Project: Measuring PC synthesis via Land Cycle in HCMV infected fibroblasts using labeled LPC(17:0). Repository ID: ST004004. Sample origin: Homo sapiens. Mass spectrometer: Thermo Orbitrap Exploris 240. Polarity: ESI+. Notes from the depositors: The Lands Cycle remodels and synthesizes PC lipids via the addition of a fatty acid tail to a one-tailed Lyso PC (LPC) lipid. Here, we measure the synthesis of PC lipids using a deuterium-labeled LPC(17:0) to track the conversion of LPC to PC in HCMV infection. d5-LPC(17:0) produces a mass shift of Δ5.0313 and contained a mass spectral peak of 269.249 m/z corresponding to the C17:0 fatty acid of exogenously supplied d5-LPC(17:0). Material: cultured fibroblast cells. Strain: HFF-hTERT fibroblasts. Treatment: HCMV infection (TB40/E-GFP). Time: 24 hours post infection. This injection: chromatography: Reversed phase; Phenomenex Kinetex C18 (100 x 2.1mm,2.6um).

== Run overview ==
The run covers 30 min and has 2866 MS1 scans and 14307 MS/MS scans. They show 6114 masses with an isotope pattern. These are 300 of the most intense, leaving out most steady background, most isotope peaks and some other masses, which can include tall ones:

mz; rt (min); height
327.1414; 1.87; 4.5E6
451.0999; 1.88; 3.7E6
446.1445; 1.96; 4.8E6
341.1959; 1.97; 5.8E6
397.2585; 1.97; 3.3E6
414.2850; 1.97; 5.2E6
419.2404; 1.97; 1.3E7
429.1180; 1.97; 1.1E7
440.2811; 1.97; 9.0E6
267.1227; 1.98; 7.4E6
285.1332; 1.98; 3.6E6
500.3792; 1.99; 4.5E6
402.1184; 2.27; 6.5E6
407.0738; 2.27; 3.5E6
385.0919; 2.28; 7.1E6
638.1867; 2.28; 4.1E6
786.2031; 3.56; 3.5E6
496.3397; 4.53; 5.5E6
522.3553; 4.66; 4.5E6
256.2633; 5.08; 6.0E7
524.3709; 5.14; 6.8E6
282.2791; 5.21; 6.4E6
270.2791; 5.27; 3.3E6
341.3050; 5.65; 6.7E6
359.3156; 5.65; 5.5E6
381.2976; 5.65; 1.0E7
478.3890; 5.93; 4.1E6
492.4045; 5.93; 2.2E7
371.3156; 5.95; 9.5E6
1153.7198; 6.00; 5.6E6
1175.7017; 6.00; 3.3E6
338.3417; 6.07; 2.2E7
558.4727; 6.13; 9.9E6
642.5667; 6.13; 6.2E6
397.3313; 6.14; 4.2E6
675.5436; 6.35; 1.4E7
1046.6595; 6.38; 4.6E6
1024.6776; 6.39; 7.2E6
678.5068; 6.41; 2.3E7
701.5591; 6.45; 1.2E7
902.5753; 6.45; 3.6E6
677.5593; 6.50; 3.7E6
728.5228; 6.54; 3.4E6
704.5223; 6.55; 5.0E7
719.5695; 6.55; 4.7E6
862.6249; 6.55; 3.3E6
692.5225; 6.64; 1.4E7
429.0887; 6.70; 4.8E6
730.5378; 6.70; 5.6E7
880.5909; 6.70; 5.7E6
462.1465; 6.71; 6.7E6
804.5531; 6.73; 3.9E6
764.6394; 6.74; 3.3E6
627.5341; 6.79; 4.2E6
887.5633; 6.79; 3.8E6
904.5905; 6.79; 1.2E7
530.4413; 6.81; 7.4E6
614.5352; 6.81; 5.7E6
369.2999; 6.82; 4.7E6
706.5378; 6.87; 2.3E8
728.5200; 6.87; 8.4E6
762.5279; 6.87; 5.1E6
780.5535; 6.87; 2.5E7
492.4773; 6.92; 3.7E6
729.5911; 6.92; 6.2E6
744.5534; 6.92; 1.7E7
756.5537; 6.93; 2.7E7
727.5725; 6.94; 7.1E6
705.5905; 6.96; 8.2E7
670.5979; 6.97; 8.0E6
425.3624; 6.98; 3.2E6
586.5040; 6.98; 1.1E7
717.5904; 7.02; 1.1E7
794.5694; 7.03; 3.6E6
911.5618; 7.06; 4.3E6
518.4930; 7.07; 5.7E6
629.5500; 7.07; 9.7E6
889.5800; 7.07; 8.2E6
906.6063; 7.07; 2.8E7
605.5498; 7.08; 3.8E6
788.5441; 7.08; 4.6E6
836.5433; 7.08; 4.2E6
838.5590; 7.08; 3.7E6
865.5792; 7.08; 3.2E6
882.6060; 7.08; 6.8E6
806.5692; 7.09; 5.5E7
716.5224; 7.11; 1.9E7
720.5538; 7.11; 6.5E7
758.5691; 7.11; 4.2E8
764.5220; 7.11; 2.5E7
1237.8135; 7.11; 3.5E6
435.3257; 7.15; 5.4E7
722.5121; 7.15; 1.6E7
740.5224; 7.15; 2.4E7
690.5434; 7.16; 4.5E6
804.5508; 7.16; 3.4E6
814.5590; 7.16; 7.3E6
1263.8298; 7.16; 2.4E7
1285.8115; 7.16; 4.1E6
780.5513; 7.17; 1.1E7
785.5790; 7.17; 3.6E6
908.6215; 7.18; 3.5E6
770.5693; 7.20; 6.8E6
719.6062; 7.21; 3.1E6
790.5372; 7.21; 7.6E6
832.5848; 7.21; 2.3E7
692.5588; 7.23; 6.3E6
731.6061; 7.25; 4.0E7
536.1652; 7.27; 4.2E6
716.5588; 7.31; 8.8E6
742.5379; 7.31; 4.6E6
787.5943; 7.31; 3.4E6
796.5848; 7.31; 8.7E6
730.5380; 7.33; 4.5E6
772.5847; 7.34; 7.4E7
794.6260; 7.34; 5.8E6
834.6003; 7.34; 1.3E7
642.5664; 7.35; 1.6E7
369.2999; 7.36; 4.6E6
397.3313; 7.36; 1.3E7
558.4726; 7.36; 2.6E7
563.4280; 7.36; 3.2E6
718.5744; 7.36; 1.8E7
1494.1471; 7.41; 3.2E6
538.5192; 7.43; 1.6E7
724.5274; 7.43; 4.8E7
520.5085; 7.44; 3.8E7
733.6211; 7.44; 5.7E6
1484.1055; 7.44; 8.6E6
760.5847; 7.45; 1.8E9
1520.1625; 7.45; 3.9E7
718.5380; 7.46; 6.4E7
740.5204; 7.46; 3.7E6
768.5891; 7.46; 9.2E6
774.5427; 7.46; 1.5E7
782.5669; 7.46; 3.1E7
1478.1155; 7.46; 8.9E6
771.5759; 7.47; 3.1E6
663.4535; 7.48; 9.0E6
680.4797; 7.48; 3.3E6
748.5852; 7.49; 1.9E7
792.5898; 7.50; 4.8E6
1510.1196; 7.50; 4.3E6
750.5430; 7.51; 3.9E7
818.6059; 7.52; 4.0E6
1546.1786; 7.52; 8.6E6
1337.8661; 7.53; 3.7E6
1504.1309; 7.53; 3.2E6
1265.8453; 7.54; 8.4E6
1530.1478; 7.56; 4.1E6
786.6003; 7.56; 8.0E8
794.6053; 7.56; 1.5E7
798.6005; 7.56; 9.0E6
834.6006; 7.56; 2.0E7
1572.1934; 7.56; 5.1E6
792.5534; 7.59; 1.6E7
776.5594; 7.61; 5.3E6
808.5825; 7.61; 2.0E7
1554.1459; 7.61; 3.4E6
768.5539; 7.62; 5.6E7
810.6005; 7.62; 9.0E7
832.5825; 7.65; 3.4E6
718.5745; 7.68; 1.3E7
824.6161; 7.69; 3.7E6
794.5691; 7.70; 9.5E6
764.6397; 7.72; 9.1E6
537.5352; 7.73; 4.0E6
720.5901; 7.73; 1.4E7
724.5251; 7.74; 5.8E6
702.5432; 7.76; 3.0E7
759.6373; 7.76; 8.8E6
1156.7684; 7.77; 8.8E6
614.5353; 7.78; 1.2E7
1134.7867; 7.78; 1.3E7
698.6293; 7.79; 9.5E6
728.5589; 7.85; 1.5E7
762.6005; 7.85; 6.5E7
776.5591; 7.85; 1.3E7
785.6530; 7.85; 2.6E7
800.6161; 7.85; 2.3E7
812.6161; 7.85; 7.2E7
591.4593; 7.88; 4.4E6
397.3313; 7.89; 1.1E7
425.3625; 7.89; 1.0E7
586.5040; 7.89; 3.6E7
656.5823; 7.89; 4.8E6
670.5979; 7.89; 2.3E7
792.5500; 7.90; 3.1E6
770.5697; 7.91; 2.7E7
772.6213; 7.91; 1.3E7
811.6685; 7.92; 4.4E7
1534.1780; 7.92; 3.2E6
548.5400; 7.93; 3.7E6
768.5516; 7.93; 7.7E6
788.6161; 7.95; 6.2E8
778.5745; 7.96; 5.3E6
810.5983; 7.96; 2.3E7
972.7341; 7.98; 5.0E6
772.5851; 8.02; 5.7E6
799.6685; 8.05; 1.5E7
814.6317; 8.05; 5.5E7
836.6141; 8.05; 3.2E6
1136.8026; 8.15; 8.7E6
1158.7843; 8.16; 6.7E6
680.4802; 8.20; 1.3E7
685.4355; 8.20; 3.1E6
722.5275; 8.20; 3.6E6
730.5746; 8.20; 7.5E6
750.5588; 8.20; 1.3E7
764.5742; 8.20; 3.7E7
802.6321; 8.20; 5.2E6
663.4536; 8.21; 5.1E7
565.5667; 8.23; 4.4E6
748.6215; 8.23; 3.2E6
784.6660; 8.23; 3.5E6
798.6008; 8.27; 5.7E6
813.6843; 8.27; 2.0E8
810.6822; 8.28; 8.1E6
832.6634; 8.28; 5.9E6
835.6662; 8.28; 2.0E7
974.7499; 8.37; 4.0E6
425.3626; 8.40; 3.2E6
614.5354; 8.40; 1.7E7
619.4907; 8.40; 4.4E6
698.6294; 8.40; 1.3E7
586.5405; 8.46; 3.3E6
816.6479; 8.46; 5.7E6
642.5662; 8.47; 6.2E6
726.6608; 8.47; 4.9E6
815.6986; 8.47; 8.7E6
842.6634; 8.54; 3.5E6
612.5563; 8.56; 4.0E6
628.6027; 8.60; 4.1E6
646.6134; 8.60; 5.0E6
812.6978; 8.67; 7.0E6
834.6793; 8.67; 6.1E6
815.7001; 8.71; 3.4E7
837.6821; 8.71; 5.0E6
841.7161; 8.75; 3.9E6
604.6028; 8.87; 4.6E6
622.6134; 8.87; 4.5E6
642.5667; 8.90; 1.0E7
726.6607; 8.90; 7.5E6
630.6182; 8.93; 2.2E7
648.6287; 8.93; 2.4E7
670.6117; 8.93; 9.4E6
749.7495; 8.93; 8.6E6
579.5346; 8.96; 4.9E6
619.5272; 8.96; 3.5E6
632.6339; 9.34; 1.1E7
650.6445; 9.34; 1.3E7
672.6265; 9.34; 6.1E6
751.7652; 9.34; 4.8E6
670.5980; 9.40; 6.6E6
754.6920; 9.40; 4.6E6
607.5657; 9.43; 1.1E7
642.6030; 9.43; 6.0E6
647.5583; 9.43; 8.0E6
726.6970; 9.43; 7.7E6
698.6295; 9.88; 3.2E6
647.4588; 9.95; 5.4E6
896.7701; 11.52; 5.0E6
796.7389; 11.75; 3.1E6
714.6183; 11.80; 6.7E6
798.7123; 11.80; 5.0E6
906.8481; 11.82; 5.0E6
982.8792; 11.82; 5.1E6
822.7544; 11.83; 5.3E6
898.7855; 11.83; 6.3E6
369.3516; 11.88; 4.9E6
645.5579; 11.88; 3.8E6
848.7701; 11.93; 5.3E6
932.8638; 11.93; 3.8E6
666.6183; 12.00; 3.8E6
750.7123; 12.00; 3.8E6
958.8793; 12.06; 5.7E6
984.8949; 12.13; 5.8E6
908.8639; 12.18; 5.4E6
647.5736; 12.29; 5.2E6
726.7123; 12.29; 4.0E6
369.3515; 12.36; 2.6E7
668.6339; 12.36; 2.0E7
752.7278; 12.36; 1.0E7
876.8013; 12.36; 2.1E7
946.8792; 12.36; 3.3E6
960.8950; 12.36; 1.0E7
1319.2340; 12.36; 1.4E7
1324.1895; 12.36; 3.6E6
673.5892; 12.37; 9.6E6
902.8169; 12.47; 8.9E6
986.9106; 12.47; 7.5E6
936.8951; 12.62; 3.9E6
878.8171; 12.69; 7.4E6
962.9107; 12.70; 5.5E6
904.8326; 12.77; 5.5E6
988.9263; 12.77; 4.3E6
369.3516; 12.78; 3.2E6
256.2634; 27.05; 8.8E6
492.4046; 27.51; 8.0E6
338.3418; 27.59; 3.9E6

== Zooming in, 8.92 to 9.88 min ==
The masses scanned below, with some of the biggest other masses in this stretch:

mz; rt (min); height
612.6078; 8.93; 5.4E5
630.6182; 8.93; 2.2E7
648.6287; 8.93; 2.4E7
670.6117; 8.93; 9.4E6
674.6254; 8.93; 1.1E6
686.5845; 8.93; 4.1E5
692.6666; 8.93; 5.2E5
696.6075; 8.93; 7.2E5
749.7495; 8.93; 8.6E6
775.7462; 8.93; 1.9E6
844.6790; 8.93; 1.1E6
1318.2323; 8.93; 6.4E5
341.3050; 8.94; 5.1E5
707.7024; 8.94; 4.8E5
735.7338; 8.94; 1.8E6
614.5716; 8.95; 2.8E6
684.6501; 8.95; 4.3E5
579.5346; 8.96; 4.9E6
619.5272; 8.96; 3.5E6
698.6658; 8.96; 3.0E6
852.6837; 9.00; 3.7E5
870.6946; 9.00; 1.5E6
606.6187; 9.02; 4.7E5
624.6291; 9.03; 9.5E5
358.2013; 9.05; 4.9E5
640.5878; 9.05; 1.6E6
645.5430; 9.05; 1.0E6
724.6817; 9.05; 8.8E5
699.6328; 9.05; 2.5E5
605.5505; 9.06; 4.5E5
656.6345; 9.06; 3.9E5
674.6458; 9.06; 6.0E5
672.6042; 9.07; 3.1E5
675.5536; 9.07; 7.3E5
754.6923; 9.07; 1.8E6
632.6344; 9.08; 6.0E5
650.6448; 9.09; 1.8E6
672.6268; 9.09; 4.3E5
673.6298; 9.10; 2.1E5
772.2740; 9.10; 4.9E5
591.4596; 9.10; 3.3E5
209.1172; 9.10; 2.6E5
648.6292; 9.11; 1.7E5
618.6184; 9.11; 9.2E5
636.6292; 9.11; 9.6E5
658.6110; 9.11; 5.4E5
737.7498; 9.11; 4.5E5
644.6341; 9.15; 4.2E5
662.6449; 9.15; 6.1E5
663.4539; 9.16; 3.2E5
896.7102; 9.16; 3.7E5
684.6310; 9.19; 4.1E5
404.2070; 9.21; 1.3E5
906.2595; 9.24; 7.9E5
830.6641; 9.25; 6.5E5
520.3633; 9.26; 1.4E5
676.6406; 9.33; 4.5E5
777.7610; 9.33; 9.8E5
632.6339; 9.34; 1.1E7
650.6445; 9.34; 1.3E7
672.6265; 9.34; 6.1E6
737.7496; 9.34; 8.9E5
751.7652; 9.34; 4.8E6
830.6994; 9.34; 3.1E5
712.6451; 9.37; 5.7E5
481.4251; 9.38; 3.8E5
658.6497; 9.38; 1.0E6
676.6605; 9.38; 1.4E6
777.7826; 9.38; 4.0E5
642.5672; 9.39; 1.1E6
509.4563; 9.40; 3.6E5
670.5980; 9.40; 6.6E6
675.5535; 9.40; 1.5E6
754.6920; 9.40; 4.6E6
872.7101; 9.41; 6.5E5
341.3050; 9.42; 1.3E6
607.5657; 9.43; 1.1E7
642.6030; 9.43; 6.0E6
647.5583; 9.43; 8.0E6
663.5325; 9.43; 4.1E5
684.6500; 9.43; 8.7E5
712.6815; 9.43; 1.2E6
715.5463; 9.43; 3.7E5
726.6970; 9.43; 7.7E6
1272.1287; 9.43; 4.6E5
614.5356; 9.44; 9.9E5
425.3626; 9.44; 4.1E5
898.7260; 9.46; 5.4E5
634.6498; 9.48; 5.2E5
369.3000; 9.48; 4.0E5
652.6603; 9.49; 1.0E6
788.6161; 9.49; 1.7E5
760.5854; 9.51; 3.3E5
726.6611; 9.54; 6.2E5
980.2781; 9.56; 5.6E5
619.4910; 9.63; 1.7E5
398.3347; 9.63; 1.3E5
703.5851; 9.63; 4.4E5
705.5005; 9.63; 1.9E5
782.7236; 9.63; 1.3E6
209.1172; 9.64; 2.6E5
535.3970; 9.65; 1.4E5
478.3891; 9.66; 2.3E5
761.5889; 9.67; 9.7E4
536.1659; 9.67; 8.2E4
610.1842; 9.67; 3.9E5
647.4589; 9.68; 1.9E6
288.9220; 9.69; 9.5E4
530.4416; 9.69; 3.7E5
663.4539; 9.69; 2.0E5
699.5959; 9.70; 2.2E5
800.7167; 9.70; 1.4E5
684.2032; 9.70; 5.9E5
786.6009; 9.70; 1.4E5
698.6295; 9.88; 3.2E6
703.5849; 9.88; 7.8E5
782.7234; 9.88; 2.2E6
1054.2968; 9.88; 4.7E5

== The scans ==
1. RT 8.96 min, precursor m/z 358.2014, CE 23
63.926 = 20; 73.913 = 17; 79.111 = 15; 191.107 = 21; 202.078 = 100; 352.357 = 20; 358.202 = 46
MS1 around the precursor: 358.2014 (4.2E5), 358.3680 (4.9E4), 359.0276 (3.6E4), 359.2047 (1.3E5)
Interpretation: Best ion formula, uncertain: C21H28NO4+. This scan alone may not settle the call.

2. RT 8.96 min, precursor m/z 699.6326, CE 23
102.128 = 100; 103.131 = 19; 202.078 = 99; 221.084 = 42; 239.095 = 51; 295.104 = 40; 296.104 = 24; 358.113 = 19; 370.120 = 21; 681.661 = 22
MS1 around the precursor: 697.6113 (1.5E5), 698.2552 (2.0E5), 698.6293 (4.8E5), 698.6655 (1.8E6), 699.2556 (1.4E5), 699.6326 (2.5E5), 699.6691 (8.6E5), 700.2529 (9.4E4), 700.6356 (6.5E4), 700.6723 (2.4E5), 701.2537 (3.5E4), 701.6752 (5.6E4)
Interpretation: Best ion formula, uncertain: C42H84NO6+. The selected precursor is its M+1 isotope peak. The spectrum may be mixed.

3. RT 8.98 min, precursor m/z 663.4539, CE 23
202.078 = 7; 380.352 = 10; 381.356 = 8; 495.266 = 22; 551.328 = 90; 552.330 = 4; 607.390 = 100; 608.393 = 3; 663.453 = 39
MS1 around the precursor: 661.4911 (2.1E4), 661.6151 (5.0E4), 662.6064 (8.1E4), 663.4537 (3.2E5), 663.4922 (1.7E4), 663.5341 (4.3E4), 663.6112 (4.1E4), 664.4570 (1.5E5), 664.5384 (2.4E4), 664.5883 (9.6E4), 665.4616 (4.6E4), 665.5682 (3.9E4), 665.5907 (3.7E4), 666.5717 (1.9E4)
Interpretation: [M+H]+ of C42H63O4P, probably Tris(2,4-di-tert-butylphenyl)phosphate, CC(C)(C)c1ccc(OP(=O)(Oc2ccc(C(C)(C)C)cc2C(C)(C)C)Oc2ccc(C(C)(C)C)cc2C(C)(C)C)c(C(C)(C)C)c1. Class: Organic phosphoric acids and derivatives.
Ranked candidates for C42H63O4P [M+H]+:
- 0.78 Tris(2,4-di-tert-butylphenyl)phosphate, CC(C)(C)c1ccc(OP(=O)(Oc2ccc(C(C)(C)C)cc2C(C)(C)C)Oc2ccc(C(C)(C)C)cc2C(C)(C)C)c(C(C)(C)C)c1
- 0.22 none of these
Peak formulas, by exact mass:
- m/z 495.266 C30H40O4P+
- m/z 551.328 C34H48O4P+
- m/z 607.390 C38H56O4P+
- m/z 663.453 C42H64O4P+ precursor

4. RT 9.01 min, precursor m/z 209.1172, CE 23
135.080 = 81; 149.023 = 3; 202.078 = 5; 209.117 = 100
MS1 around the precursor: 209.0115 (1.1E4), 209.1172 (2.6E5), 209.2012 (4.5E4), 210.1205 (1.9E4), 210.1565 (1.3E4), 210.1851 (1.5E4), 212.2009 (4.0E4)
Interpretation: Ion C12H17O3+, likely [M+H]+ of C12H16O3; structure open.
Peak formulas, by exact mass:
- m/z 135.080 C9H11O+
- m/z 209.117 C12H17O3+ precursor

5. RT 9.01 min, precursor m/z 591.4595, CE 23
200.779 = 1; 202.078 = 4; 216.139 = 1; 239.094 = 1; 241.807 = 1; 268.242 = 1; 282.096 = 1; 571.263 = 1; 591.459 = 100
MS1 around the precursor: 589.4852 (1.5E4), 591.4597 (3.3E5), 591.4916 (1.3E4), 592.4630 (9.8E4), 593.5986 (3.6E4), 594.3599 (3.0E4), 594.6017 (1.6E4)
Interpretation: Best ion formula, uncertain: C34H64NaO6+. This scan alone may not settle the call.

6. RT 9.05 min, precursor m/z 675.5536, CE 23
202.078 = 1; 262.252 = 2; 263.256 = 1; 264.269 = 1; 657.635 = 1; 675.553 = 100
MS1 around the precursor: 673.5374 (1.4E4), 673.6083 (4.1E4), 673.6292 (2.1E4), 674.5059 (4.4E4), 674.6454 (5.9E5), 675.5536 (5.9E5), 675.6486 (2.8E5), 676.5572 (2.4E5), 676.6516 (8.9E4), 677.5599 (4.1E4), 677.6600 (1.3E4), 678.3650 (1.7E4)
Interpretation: Ion formula C40H76NaO6+; adduct and structure open. Another ion of the same compound would help confirm this.

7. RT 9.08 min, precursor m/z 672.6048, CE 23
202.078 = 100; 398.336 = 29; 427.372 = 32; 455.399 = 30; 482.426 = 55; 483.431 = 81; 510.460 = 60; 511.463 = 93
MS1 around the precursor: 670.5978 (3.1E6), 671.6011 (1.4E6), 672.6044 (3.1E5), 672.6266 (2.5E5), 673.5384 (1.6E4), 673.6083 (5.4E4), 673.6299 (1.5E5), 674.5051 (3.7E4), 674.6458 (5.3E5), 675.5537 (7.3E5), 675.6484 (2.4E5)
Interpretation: Best ion formula, uncertain: C40H80NO6+. The selected precursor is its M+2 isotope peak.

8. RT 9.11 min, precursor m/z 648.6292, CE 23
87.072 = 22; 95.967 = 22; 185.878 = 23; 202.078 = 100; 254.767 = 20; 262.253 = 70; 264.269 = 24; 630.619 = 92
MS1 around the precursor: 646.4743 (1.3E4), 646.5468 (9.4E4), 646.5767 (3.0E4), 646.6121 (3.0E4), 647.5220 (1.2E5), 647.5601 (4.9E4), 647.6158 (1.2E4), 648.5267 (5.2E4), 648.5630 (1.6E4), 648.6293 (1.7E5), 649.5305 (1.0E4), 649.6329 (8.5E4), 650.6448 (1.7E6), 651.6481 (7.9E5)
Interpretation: Ion formula C42H82NO3+; adduct and structure open.

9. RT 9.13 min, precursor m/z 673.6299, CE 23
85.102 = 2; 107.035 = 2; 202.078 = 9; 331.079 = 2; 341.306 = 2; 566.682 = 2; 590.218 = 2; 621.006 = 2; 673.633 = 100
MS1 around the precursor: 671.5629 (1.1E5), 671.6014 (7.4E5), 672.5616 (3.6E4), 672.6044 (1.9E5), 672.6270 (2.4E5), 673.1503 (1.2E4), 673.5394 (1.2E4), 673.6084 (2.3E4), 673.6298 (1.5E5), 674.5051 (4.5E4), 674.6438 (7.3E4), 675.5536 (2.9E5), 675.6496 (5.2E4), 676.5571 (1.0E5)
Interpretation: Not annotated.

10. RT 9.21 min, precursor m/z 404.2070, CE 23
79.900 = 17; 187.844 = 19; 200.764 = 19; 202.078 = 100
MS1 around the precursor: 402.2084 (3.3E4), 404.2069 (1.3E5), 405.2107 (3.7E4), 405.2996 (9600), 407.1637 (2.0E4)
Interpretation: Best ion formula, uncertain: C22H30NO6+.
Ranked candidates for C22H26O6 [M+NH4]+:
- 0.43 Tofogliflozin, CCc1ccc(Cc2ccc3c(c2)C2(OC3)OC(CO)C(O)C(O)C2O)cc1
- 0.57 none of these

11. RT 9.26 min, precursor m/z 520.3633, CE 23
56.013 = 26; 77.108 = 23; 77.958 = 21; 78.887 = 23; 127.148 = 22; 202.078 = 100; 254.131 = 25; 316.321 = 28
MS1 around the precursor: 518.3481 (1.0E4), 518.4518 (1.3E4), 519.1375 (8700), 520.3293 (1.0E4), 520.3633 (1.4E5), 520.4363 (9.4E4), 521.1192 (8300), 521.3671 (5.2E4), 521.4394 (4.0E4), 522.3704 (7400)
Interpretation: Candidate ion formulas, none certain: C30H50NO6+ 0.59. Under C30H50NO6+: peaks explained: 316.321 C19H42NO2+, 127.148 C9H19+, 56.013 C2H2NO+.

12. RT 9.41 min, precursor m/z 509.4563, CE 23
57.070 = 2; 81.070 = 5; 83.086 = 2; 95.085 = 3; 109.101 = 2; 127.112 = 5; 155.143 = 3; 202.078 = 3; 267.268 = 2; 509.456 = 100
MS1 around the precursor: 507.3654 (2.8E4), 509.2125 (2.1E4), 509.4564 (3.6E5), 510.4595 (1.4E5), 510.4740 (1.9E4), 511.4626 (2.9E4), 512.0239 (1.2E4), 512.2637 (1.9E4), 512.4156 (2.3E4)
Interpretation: Best ion formula, uncertain: C32H61O4+.
Peak formulas, by exact mass:
- m/z 57.070 C4H9+
- m/z 81.070 C6H9+
- m/z 83.086 C6H11+
- m/z 95.085 C7H11+
- m/z 109.101 C8H13+
- m/z 127.112 C8H15O+
- m/z 155.143 C10H19O+
- m/z 267.268 C18H35O+
- m/z 509.456 C32H61O4+ precursor

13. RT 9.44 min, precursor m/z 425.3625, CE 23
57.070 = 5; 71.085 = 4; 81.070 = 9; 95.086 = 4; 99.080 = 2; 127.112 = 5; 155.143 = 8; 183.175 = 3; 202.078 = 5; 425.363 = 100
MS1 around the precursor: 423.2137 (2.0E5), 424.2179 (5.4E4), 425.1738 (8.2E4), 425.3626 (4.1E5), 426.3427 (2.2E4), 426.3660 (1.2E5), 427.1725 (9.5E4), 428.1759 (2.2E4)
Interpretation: Ion formula C26H49O4+; adduct and structure open. Possibly formed in the source.
Peak formulas, by exact mass:
- m/z 57.070 C4H9+
- m/z 71.085 C5H11+
- m/z 81.070 C6H9+
- m/z 95.086 C7H11+
- m/z 99.080 C6H11O+
- m/z 127.112 C8H15O+
- m/z 155.143 C10H19O+
- m/z 183.175 C12H23O+
- m/z 425.363 C26H49O4+ precursor

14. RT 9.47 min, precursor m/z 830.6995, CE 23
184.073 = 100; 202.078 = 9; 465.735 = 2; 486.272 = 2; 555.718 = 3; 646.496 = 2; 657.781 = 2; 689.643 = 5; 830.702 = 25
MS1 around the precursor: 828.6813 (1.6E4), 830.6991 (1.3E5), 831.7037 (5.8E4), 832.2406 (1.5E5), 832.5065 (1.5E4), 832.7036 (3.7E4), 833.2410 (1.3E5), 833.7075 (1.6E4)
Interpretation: Lipid: PC O-40:1 (C48H96NO7P, [M+H]+).
Peak formulas, by exact mass:
- m/z 184.073 C5H15NO4P+
- m/z 689.643 C45H85O4+
- m/z 830.702 C48H97NO7P+ precursor

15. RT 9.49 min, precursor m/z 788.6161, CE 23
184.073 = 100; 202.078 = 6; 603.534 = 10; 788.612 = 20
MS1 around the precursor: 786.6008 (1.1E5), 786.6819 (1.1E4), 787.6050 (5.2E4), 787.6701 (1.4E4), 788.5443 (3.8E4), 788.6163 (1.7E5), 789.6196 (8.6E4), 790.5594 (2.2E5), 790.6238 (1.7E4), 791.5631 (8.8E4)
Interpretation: Lipid: PC 36:1 (C44H86NO8P, [M+H]+).
Peak formulas, by exact mass:
- m/z 184.073 C5H15NO4P+
- m/z 603.534 C39H71O4+
- m/z 788.612 C44H87NO8P+ precursor

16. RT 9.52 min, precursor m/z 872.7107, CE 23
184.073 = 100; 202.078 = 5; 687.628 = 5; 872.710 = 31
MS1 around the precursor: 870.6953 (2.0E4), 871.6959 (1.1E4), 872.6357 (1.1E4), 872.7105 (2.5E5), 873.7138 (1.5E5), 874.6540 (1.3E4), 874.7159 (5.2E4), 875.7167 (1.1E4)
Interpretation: Fragments are those of a phosphatidylcholine. Mass fits PC 42:1, C50H98NO8P, as [M+H]+. Only the total of carbons and double bonds is known.
Peak formulas, by exact mass:
- m/z 184.073 C5H15NO4P+
- m/z 687.628 C45H83O4+
- m/z 872.710 C50H99NO8P+ precursor

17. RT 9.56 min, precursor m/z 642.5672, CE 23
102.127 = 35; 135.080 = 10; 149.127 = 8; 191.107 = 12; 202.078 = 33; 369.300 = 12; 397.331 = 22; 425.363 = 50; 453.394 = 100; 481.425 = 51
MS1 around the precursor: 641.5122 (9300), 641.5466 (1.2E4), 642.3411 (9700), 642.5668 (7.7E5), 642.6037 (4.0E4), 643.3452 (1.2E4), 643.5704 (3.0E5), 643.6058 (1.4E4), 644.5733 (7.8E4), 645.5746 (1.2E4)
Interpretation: Ion formula C38H76NO6+; adduct and structure open. Class: Glycerolipids.
Peak formulas, by exact mass:
- m/z 135.080 C9H11O+
- m/z 191.107 C12H15O2+
- m/z 369.300 C22H41O4+
- m/z 397.331 C24H45O4+
- m/z 425.363 C26H49O4+
- m/z 453.394 C28H53O4+
- m/z 481.425 C30H57O4+

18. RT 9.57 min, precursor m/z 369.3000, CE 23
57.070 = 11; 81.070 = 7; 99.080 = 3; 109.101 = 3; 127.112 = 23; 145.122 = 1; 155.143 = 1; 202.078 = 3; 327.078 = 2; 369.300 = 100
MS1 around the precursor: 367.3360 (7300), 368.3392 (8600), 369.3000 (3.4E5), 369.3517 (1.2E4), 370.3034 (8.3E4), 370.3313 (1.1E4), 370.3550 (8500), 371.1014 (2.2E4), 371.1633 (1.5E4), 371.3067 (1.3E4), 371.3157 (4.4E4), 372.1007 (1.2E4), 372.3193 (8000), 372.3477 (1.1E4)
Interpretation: Ion formula C22H41O4+; adduct and structure open. Class: Fatty Acyls.
Peak formulas, by exact mass:
- m/z 57.070 C4H9+
- m/z 81.070 C6H9+
- m/z 99.080 C6H11O+
- m/z 109.101 C8H13+
- m/z 127.112 C8H15O+
- m/z 145.122 C8H17O2+
- m/z 155.143 C10H19O+
- m/z 369.300 C22H41O4+ precursor

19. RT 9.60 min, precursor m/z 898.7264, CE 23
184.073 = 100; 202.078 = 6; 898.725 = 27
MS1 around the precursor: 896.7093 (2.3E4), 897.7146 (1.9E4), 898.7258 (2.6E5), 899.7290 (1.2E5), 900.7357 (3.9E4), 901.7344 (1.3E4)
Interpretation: [M+H]+ of PC 44:2, C52H100NO8P (rule-based lipid annotation).
Peak formulas, by exact mass:
- m/z 184.073 C5H15NO4P+
- m/z 898.725 C52H101NO8P+ precursor

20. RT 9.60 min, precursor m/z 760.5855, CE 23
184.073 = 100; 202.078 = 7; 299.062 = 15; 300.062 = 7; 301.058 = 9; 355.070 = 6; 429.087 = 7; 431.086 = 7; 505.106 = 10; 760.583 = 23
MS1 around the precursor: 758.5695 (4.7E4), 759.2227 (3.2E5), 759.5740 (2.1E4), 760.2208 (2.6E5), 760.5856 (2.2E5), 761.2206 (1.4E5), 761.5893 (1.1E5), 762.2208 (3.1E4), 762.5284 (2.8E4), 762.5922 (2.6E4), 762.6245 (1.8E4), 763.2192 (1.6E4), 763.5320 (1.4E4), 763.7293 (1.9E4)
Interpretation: Ion C42H83NO8P+, likely [M+H]+ of C42H82NO8P; structure open. Class: Glycerophospholipids.
Peak formulas, by exact mass:
- m/z 184.073 C5H15NO4P+
- m/z 760.583 C42H83NO8P+ precursor

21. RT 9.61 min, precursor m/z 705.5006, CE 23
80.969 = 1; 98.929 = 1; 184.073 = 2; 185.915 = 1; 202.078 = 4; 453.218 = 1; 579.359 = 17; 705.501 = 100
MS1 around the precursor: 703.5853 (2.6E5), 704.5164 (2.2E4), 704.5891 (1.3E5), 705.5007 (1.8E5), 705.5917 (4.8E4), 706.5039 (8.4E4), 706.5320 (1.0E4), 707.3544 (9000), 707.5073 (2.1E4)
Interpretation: Best ion formula, uncertain: C45H70O4P+.
Ranked candidates for C45H69O4P [M+H]+:
- 0.42 tris(2-nonylphenyl) phosphate, CCCCCCCCCc1ccccc1OP(=O)(Oc1ccccc1CCCCCCCCC)Oc1ccccc1CCCCCCCCC
- 0.58 none of these
Peak formulas, by exact mass:
- m/z 453.218 C27H34O4P+
- m/z 579.359 C36H52O4P+
- m/z 705.501 C45H70O4P+ precursor

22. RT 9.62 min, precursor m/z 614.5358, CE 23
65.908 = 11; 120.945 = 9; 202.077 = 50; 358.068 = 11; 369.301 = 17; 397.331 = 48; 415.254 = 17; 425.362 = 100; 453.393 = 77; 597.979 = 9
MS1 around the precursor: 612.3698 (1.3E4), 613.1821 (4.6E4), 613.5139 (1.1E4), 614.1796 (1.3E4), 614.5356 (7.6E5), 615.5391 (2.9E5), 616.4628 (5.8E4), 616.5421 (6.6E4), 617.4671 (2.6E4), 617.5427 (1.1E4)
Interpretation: Ion C36H72NO6+, likely [M+NH4]+ of C36H68O6; structure open.
Peak formulas, by exact mass:
- m/z 397.331 C24H45O4+
- m/z 425.362 C26H49O4+
- m/z 453.393 C28H53O4+

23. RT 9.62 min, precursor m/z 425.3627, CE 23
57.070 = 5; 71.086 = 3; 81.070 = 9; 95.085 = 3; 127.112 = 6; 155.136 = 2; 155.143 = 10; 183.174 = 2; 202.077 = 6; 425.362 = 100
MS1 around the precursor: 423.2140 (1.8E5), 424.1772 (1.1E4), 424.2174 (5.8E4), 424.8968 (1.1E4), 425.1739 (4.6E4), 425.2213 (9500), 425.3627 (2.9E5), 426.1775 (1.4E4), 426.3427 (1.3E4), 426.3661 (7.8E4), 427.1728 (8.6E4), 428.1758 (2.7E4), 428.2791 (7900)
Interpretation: Ion formula C26H49O4+; adduct and structure open. Possibly formed in the source.
Peak formulas, by exact mass:
- m/z 57.070 C4H9+
- m/z 71.086 C5H11+
- m/z 81.070 C6H9+
- m/z 95.085 C7H11+
- m/z 127.112 C8H15O+
- m/z 155.143 C10H19O+
- m/z 183.174 C12H23O+
- m/z 425.362 C26H49O4+ precursor

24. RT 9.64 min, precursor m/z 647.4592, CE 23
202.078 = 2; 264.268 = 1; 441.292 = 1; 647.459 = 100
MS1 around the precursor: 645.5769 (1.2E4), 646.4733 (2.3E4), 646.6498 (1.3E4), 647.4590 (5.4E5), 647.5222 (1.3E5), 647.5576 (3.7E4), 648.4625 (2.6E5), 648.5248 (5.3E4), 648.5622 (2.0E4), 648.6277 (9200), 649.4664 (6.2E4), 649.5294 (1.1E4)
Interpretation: [M+H]+ of C42H63O3P, probably Irgafos 168, CC(C)(C)c1ccc(OP(Oc2ccc(C(C)(C)C)cc2C(C)(C)C)Oc2ccc(C(C)(C)C)cc2C(C)(C)C)c(C(C)(C)C)c1.

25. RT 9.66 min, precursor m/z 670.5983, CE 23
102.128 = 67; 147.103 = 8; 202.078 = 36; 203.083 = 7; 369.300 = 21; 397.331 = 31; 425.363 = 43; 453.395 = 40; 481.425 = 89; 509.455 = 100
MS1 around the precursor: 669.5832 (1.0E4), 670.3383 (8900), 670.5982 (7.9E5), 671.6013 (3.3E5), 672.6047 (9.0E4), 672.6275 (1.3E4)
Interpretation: Ion formula C40H80NO6+; adduct and structure open. Class: Glycerolipids.
Peak formulas, by exact mass:
- m/z 369.300 C22H41O4+
- m/z 397.331 C24H45O4+
- m/z 425.363 C26H49O4+
- m/z 481.425 C30H57O4+
- m/z 509.455 C32H61O4+

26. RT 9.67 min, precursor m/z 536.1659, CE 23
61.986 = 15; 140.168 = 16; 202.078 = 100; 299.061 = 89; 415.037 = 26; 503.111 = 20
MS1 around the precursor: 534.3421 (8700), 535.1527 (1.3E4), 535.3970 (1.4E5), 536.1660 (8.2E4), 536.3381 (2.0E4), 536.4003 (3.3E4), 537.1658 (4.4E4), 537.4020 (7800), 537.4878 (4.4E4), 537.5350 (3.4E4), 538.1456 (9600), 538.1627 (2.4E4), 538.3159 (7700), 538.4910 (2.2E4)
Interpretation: Reads as siloxane background ion.

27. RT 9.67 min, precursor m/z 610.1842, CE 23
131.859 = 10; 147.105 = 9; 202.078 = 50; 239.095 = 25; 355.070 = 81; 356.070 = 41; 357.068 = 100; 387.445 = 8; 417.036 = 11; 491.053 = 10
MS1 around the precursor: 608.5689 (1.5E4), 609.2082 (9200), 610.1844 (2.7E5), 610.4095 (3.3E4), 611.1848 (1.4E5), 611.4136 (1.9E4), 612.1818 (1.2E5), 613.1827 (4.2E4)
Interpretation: Reads as siloxane background ion. This scan alone may not settle the call.

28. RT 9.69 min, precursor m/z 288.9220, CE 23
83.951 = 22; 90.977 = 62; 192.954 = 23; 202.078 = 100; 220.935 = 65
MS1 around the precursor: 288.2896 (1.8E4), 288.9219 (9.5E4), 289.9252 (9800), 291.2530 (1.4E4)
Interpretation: Reads as inorganic or metal-containing ion.

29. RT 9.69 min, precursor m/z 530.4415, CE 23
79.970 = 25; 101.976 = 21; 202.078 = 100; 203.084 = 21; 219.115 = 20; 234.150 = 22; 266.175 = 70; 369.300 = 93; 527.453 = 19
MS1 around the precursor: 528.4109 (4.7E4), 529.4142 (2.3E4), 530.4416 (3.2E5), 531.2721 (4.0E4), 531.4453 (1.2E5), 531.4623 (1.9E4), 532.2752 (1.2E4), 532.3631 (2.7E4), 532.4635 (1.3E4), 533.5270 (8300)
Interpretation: Best ion formula, uncertain: C30H60NO6+.

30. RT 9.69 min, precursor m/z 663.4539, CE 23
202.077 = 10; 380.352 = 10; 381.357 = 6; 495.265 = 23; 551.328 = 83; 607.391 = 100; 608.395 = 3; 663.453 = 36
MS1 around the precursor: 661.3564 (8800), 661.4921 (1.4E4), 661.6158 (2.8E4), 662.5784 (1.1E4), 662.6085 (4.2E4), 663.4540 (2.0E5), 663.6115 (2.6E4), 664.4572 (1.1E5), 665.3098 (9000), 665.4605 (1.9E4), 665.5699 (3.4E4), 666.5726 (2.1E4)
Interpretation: [M+H]+ of C42H63O4P, probably Tris(2,4-di-tert-butylphenyl)phosphate, CC(C)(C)c1ccc(OP(=O)(Oc2ccc(C(C)(C)C)cc2C(C)(C)C)Oc2ccc(C(C)(C)C)cc2C(C)(C)C)c(C(C)(C)C)c1. Class: Organic phosphoric acids and derivatives.
Ranked candidates for C42H63O4P [M+H]+:
- 0.78 Tris(2,4-di-tert-butylphenyl)phosphate, CC(C)(C)c1ccc(OP(=O)(Oc2ccc(C(C)(C)C)cc2C(C)(C)C)Oc2ccc(C(C)(C)C)cc2C(C)(C)C)c(C(C)(C)C)c1
- 0.22 none of these
Peak formulas, by exact mass:
- m/z 495.265 C30H40O4P+
- m/z 551.328 C34H48O4P+
- m/z 607.391 C38H56O4P+
- m/z 663.453 C42H64O4P+ precursor

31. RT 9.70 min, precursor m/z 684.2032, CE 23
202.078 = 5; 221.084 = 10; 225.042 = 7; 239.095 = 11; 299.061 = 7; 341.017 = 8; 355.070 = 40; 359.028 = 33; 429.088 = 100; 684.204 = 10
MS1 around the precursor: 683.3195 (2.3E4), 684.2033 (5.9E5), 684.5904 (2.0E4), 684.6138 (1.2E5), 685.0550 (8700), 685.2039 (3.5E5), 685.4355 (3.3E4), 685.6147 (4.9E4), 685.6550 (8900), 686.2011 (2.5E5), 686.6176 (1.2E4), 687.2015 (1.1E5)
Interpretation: Reads as siloxane background ion.

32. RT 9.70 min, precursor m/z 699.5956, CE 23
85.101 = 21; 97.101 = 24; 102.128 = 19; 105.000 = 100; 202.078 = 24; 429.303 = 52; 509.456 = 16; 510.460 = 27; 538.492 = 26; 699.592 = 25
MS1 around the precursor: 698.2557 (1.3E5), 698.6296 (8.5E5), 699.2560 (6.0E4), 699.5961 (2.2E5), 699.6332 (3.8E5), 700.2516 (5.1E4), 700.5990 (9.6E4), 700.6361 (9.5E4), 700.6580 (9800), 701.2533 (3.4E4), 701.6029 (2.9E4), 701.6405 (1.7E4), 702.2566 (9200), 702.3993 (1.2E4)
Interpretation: Unassigned. The spectrum may be mixed.

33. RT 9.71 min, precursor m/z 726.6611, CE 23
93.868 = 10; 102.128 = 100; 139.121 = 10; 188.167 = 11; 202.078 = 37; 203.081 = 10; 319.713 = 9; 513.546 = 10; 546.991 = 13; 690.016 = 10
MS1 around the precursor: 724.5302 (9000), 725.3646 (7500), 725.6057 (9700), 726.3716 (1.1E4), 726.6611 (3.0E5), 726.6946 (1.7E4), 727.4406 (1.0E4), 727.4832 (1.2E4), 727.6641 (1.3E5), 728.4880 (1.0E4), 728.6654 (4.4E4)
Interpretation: Best ion formula, uncertain: C44H88NO6+. This scan alone may not settle the call.

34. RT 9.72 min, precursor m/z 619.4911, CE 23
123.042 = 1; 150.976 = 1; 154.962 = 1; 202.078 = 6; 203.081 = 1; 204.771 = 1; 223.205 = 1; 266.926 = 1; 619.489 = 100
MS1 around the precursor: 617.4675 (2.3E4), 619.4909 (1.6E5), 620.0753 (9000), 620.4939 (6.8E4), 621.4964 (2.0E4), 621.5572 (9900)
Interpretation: Best ion formula, uncertain: C36H68NaO6+. This scan alone may not settle the call.

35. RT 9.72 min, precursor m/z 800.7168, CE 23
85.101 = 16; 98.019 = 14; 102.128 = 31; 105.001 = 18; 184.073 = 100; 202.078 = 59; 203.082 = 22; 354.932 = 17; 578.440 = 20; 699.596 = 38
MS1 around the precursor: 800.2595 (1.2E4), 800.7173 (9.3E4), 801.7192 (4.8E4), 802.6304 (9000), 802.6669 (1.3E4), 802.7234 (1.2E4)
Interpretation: Unknown.

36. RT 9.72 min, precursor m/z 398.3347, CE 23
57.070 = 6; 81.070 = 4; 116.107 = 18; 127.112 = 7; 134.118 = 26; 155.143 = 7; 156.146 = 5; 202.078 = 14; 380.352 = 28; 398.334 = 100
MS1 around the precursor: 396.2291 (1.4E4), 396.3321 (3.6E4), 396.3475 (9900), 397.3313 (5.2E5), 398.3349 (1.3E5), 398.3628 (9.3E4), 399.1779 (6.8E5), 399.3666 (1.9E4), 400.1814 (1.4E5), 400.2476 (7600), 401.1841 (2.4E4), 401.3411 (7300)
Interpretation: Ion formula C24H45O4+; adduct and structure open. The selected precursor is its M+1 isotope peak.

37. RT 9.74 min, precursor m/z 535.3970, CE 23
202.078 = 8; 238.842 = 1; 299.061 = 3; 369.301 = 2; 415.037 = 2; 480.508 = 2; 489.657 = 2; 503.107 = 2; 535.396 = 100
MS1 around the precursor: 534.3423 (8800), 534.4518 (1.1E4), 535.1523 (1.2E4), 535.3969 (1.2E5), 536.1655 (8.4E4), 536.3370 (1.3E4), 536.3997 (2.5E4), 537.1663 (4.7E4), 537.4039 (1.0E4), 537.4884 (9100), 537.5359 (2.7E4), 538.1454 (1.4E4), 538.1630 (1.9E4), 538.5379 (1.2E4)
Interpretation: Best ion formula, uncertain: C30H56NaO6+. This scan alone may not settle the call.

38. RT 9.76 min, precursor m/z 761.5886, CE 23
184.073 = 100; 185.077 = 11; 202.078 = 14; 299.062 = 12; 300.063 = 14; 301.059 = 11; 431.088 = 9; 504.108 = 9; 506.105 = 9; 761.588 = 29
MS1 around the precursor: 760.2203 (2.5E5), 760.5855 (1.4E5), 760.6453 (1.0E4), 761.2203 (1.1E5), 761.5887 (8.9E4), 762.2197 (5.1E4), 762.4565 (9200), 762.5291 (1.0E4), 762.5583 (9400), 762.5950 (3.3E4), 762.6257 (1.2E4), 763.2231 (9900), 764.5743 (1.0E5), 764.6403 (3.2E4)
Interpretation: Lipid PC 34:1 (C42H82NO8P, [M+H]+); chains and positions are not fixed. The selected precursor is its M+1 isotope peak. The spectrum may be mixed.

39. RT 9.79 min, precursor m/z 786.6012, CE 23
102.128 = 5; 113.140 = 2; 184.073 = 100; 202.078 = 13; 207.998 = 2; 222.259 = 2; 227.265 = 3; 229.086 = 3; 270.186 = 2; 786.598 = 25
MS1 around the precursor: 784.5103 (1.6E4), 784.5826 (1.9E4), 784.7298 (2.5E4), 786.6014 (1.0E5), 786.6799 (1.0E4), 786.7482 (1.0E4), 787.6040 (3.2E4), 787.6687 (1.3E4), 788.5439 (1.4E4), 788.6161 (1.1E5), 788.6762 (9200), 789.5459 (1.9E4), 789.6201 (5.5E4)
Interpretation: phosphatidylcholine; PC 36:2; C44H84NO8P; [M+H]+.
Peak formulas, by exact mass:
- m/z 102.128 C6H16N+
- m/z 184.073 C5H15NO4P+
- m/z 786.598 C44H85NO8P+ precursor

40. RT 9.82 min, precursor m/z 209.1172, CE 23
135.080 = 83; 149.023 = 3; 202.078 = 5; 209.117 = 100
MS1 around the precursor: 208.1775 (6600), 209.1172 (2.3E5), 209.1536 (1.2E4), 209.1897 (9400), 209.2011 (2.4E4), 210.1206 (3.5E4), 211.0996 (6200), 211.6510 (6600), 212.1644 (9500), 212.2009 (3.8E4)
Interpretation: Ion C12H17O3+, likely [M+H]+ of C12H16O3; structure open.
Peak formulas, by exact mass:
- m/z 135.080 C9H11O+
- m/z 209.117 C12H17O3+ precursor

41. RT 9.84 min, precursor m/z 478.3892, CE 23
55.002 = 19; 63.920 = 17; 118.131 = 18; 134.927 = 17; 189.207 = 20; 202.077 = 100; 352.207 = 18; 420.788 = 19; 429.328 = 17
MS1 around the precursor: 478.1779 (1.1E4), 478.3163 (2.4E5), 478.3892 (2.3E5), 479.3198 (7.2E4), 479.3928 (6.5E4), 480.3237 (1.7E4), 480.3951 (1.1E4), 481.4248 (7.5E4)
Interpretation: Best ion formula, uncertain: C29H52NO4+. Some main peaks are unassigned, so the spectrum may be mixed. The spectrum may be mixed.

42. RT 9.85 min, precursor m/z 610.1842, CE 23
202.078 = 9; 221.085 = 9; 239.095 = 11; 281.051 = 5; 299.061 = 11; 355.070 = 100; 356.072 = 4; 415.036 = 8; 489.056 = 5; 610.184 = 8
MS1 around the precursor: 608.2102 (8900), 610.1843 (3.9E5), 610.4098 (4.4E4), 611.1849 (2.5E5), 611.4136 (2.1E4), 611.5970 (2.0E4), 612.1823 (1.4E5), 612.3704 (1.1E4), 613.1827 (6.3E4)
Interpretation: Reads as siloxane background ion.

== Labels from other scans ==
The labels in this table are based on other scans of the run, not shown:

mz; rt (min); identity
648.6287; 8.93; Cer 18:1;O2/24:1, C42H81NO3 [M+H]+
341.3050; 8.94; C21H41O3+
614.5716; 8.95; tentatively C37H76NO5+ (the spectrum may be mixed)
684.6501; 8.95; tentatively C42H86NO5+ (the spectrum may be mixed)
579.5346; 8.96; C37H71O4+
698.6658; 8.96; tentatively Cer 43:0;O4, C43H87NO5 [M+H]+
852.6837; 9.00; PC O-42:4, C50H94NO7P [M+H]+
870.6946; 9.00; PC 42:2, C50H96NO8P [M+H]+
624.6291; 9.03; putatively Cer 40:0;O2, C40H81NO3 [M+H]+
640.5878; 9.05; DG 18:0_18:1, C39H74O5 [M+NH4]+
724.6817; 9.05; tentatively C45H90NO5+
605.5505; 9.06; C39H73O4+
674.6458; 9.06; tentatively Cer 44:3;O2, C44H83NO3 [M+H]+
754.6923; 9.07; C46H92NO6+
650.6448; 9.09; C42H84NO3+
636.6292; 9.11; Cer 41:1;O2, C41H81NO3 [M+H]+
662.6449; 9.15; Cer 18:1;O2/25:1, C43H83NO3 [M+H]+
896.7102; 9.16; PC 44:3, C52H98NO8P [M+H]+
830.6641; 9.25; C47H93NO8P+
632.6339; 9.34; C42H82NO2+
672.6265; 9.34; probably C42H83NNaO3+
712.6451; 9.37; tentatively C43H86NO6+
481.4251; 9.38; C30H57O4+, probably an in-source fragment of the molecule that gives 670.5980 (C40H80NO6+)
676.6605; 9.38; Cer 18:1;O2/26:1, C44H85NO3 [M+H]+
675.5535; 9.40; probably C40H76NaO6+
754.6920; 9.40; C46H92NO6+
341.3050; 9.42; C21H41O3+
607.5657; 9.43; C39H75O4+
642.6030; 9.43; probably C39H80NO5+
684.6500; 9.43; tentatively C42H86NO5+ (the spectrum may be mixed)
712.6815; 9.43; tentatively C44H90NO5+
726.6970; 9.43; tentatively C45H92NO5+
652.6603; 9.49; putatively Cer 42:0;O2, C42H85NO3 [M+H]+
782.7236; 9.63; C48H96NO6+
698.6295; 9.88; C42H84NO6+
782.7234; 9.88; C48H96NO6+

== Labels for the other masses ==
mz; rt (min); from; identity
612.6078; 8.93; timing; probably [M+H-2H2O]+ of the molecule that gives 648.6287 (Cer 18:1;O2/24:1)
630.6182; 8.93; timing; probably [M+H-H2O]+ of the molecule that gives 648.6287 (Cer 18:1;O2/24:1)
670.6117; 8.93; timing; probably [M+Na]+ of the molecule that gives 648.6287 (Cer 18:1;O2/24:1)
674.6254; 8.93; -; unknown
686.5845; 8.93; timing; probably [M+K]+ of the molecule that gives 648.6287 (Cer 18:1;O2/24:1)
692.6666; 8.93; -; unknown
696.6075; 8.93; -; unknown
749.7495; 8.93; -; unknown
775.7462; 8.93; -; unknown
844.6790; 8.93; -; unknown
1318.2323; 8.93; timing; probably [2M+Na]+ of the molecule that gives 648.6287 (Cer 18:1;O2/24:1)
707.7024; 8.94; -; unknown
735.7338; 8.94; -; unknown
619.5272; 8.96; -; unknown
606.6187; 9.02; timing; probably [M+H-H2O]+ of the molecule that gives 624.6291 (putatively Cer 40:0;O2)
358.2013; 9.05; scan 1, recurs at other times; tentatively C21H28NO4+ (perhaps background, or a peak's tail)
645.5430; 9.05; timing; probably [M+Na]+ of the molecule that gives 640.5878 (DG 18:0_18:1)
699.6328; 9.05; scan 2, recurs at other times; perhaps an isotope peak of C42H84NO6+ (perhaps background, or a peak's tail)
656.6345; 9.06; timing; probably [M+H-H2O]+ of the molecule that gives 674.6458 (tentatively Cer 44:3;O2)
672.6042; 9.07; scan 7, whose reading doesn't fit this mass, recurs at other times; unknown (perhaps background, or a peak's tail)
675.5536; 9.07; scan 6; probably C40H76NaO6+
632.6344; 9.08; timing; probably [M+H-H2O]+ of the molecule that gives 650.6448 (C42H83NO3)
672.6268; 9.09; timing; probably [M+Na]+ of the molecule that gives 650.6448 (C42H83NO3)
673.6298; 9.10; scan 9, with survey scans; probably an isotope peak of 672.6268
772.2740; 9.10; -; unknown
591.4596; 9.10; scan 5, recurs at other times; tentatively C34H64NaO6+ (perhaps background, or a peak's tail)
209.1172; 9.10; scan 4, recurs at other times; probably C12H16O3 [M+H]+ (perhaps background, or a peak's tail)
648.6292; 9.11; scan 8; probably C42H82NO3+
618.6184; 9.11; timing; probably [M+H-H2O]+ of the molecule that gives 636.6292 (Cer 41:1;O2)
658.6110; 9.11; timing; probably [M+Na]+ of the molecule that gives 636.6292 (Cer 41:1;O2)
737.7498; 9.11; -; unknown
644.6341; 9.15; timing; probably [M+H-H2O]+ of the molecule that gives 662.6449 (Cer 18:1;O2/25:1)
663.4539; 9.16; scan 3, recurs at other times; likely Tris(2,4-di-tert-butylphenyl)phosphate, C42H63O4P [M+H]+, usually a lab contaminant (perhaps background, or a peak's tail)
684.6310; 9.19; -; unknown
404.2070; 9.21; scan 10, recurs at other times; tentatively C22H30NO6+ (perhaps background, or a peak's tail)
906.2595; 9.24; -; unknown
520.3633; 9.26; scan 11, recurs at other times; unknown (perhaps background, or a peak's tail)
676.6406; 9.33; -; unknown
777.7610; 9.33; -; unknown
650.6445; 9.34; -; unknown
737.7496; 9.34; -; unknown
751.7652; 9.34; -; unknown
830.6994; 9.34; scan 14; PC O-40:1, C48H96NO7P [M+H]+
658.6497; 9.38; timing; probably [M+H-H2O]+ of the molecule that gives 676.6605 (Cer 18:1;O2/26:1)
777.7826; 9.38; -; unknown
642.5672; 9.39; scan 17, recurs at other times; C38H76NO6+ (perhaps background, or a peak's tail)
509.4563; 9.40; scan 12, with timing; C32H61O4+, probably an in-source fragment of the molecule that gives 670.5980 (C40H80NO6+)
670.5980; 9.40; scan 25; C40H80NO6+
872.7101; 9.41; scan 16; PC 42:1, C50H98NO8P [M+H]+
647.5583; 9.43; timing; probably [M+Na]+ of the molecule that gives 642.6030 (C39H76O5)
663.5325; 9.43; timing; probably [M+K]+ of the molecule that gives 642.6030 (C39H76O5)
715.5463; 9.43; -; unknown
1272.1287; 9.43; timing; probably [2M+Na]+ of the molecule that gives 642.6030 (C39H76O5)
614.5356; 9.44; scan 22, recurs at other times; probably C36H68O6 [M+NH4]+ (perhaps background, or a peak's tail)
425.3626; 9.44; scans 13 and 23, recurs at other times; C26H49O4+ (perhaps background, or a peak's tail)
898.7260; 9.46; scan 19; PC 44:2, C52H100NO8P [M+H]+
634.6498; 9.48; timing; probably [M+H-H2O]+ of the molecule that gives 652.6603 (putatively Cer 42:0;O2)
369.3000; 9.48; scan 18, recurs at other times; C22H41O4+ (perhaps background, or a peak's tail)
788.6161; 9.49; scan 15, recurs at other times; PC 36:1, C44H86NO8P [M+H]+ (perhaps background, or a peak's tail)
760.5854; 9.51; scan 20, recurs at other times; probably C42H82NO8P [M+H]+ (perhaps background, or a peak's tail)
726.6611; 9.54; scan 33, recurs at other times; tentatively C44H88NO6+ (perhaps background, or a peak's tail)
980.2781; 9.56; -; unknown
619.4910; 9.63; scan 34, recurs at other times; tentatively C36H68NaO6+ (perhaps background, or a peak's tail)
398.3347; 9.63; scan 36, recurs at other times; perhaps an isotope peak of C24H45O4+ (perhaps background, or a peak's tail)
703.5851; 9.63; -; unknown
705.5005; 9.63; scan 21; tentatively C45H70O4P+
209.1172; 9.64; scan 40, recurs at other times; probably C12H16O3 [M+H]+ (perhaps background, or a peak's tail)
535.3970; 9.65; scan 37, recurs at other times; tentatively C30H56NaO6+ (perhaps background, or a peak's tail)
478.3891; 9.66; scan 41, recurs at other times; tentatively C29H52NO4+ (the spectrum may be mixed) (perhaps background, or a peak's tail)
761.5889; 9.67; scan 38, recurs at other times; perhaps an isotope peak of C42H83NO8P+ (perhaps background, or a peak's tail)
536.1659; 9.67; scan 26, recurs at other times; probably a siloxane background ion (perhaps background, or a peak's tail)
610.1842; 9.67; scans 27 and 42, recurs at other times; probably a siloxane background ion (perhaps background, or a peak's tail)
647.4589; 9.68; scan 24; likely Irgafos 168, C42H63O3P [M+H]+, usually a lab contaminant
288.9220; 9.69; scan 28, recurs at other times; probably an inorganic or metal-containing ion (perhaps background, or a peak's tail)
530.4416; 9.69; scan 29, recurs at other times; tentatively C30H60NO6+ (perhaps background, or a peak's tail)
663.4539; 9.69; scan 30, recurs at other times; likely Tris(2,4-di-tert-butylphenyl)phosphate, C42H63O4P [M+H]+, usually a lab contaminant (perhaps background, or a peak's tail)
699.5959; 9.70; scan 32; unknown
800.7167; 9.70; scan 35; unknown
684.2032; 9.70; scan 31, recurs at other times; probably a siloxane background ion (perhaps background, or a peak's tail)
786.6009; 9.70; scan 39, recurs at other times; PC 36:2, C44H84NO8P [M+H]+ (perhaps background, or a peak's tail)
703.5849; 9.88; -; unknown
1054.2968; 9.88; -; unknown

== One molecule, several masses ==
- At 8.93 min, 6 masses probably come from one molecule, Cer 18:1;O2/24:1 (C42H81NO3): 648.6287 [M+H]+, 670.6117 [M+Na]+, 686.5845 [M+K]+, 630.6182 [M+H-H2O]+, 612.6078 [M+H-2H2O]+ and 1318.2323 [2M+Na]+.
- At 9.03 min, 2 masses probably come from one molecule, putatively Cer 40:0;O2 (C40H81NO3): 624.6291 [M+H]+ and 606.6187 [M+H-H2O]+.
- At 9.05 min, 2 masses probably come from one molecule, DG 18:0_18:1 (C39H74O5): 640.5878 [M+NH4]+ and 645.5430 [M+Na]+.
- At 9.06 min, 2 masses probably come from one molecule, tentatively Cer 44:3;O2 (C44H83NO3): 674.6458 [M+H]+ and 656.6345 [M+H-H2O]+.
- At 9.09 min, 3 masses probably come from one molecule, C42H83NO3: 650.6448 [M+H]+, 672.6268 [M+Na]+ and 632.6344 [M+H-H2O]+.
- At 9.11 min, 3 masses probably come from one molecule, Cer 41:1;O2 (C41H81NO3): 636.6292 [M+H]+, 658.6110 [M+Na]+ and 618.6184 [M+H-H2O]+.
- At 9.15 min, 2 masses probably come from one molecule, Cer 18:1;O2/25:1 (C43H83NO3): 662.6449 [M+H]+ and 644.6341 [M+H-H2O]+.
- At 9.38 min, 2 masses probably come from one molecule, Cer 18:1;O2/26:1 (C44H85NO3): 676.6605 [M+H]+ and 658.6497 [M+H-H2O]+.
- At 9.43 min, 4 masses probably come from one molecule, C39H76O5: 642.6030 [M+NH4]+, 647.5583 [M+Na]+, 663.5325 [M+K]+ and 1272.1287 [2M+Na]+.
- At 9.49 min, 2 masses probably come from one molecule, putatively Cer 42:0;O2 (C42H85NO3): 652.6603 [M+H]+ and 634.6498 [M+H-H2O]+.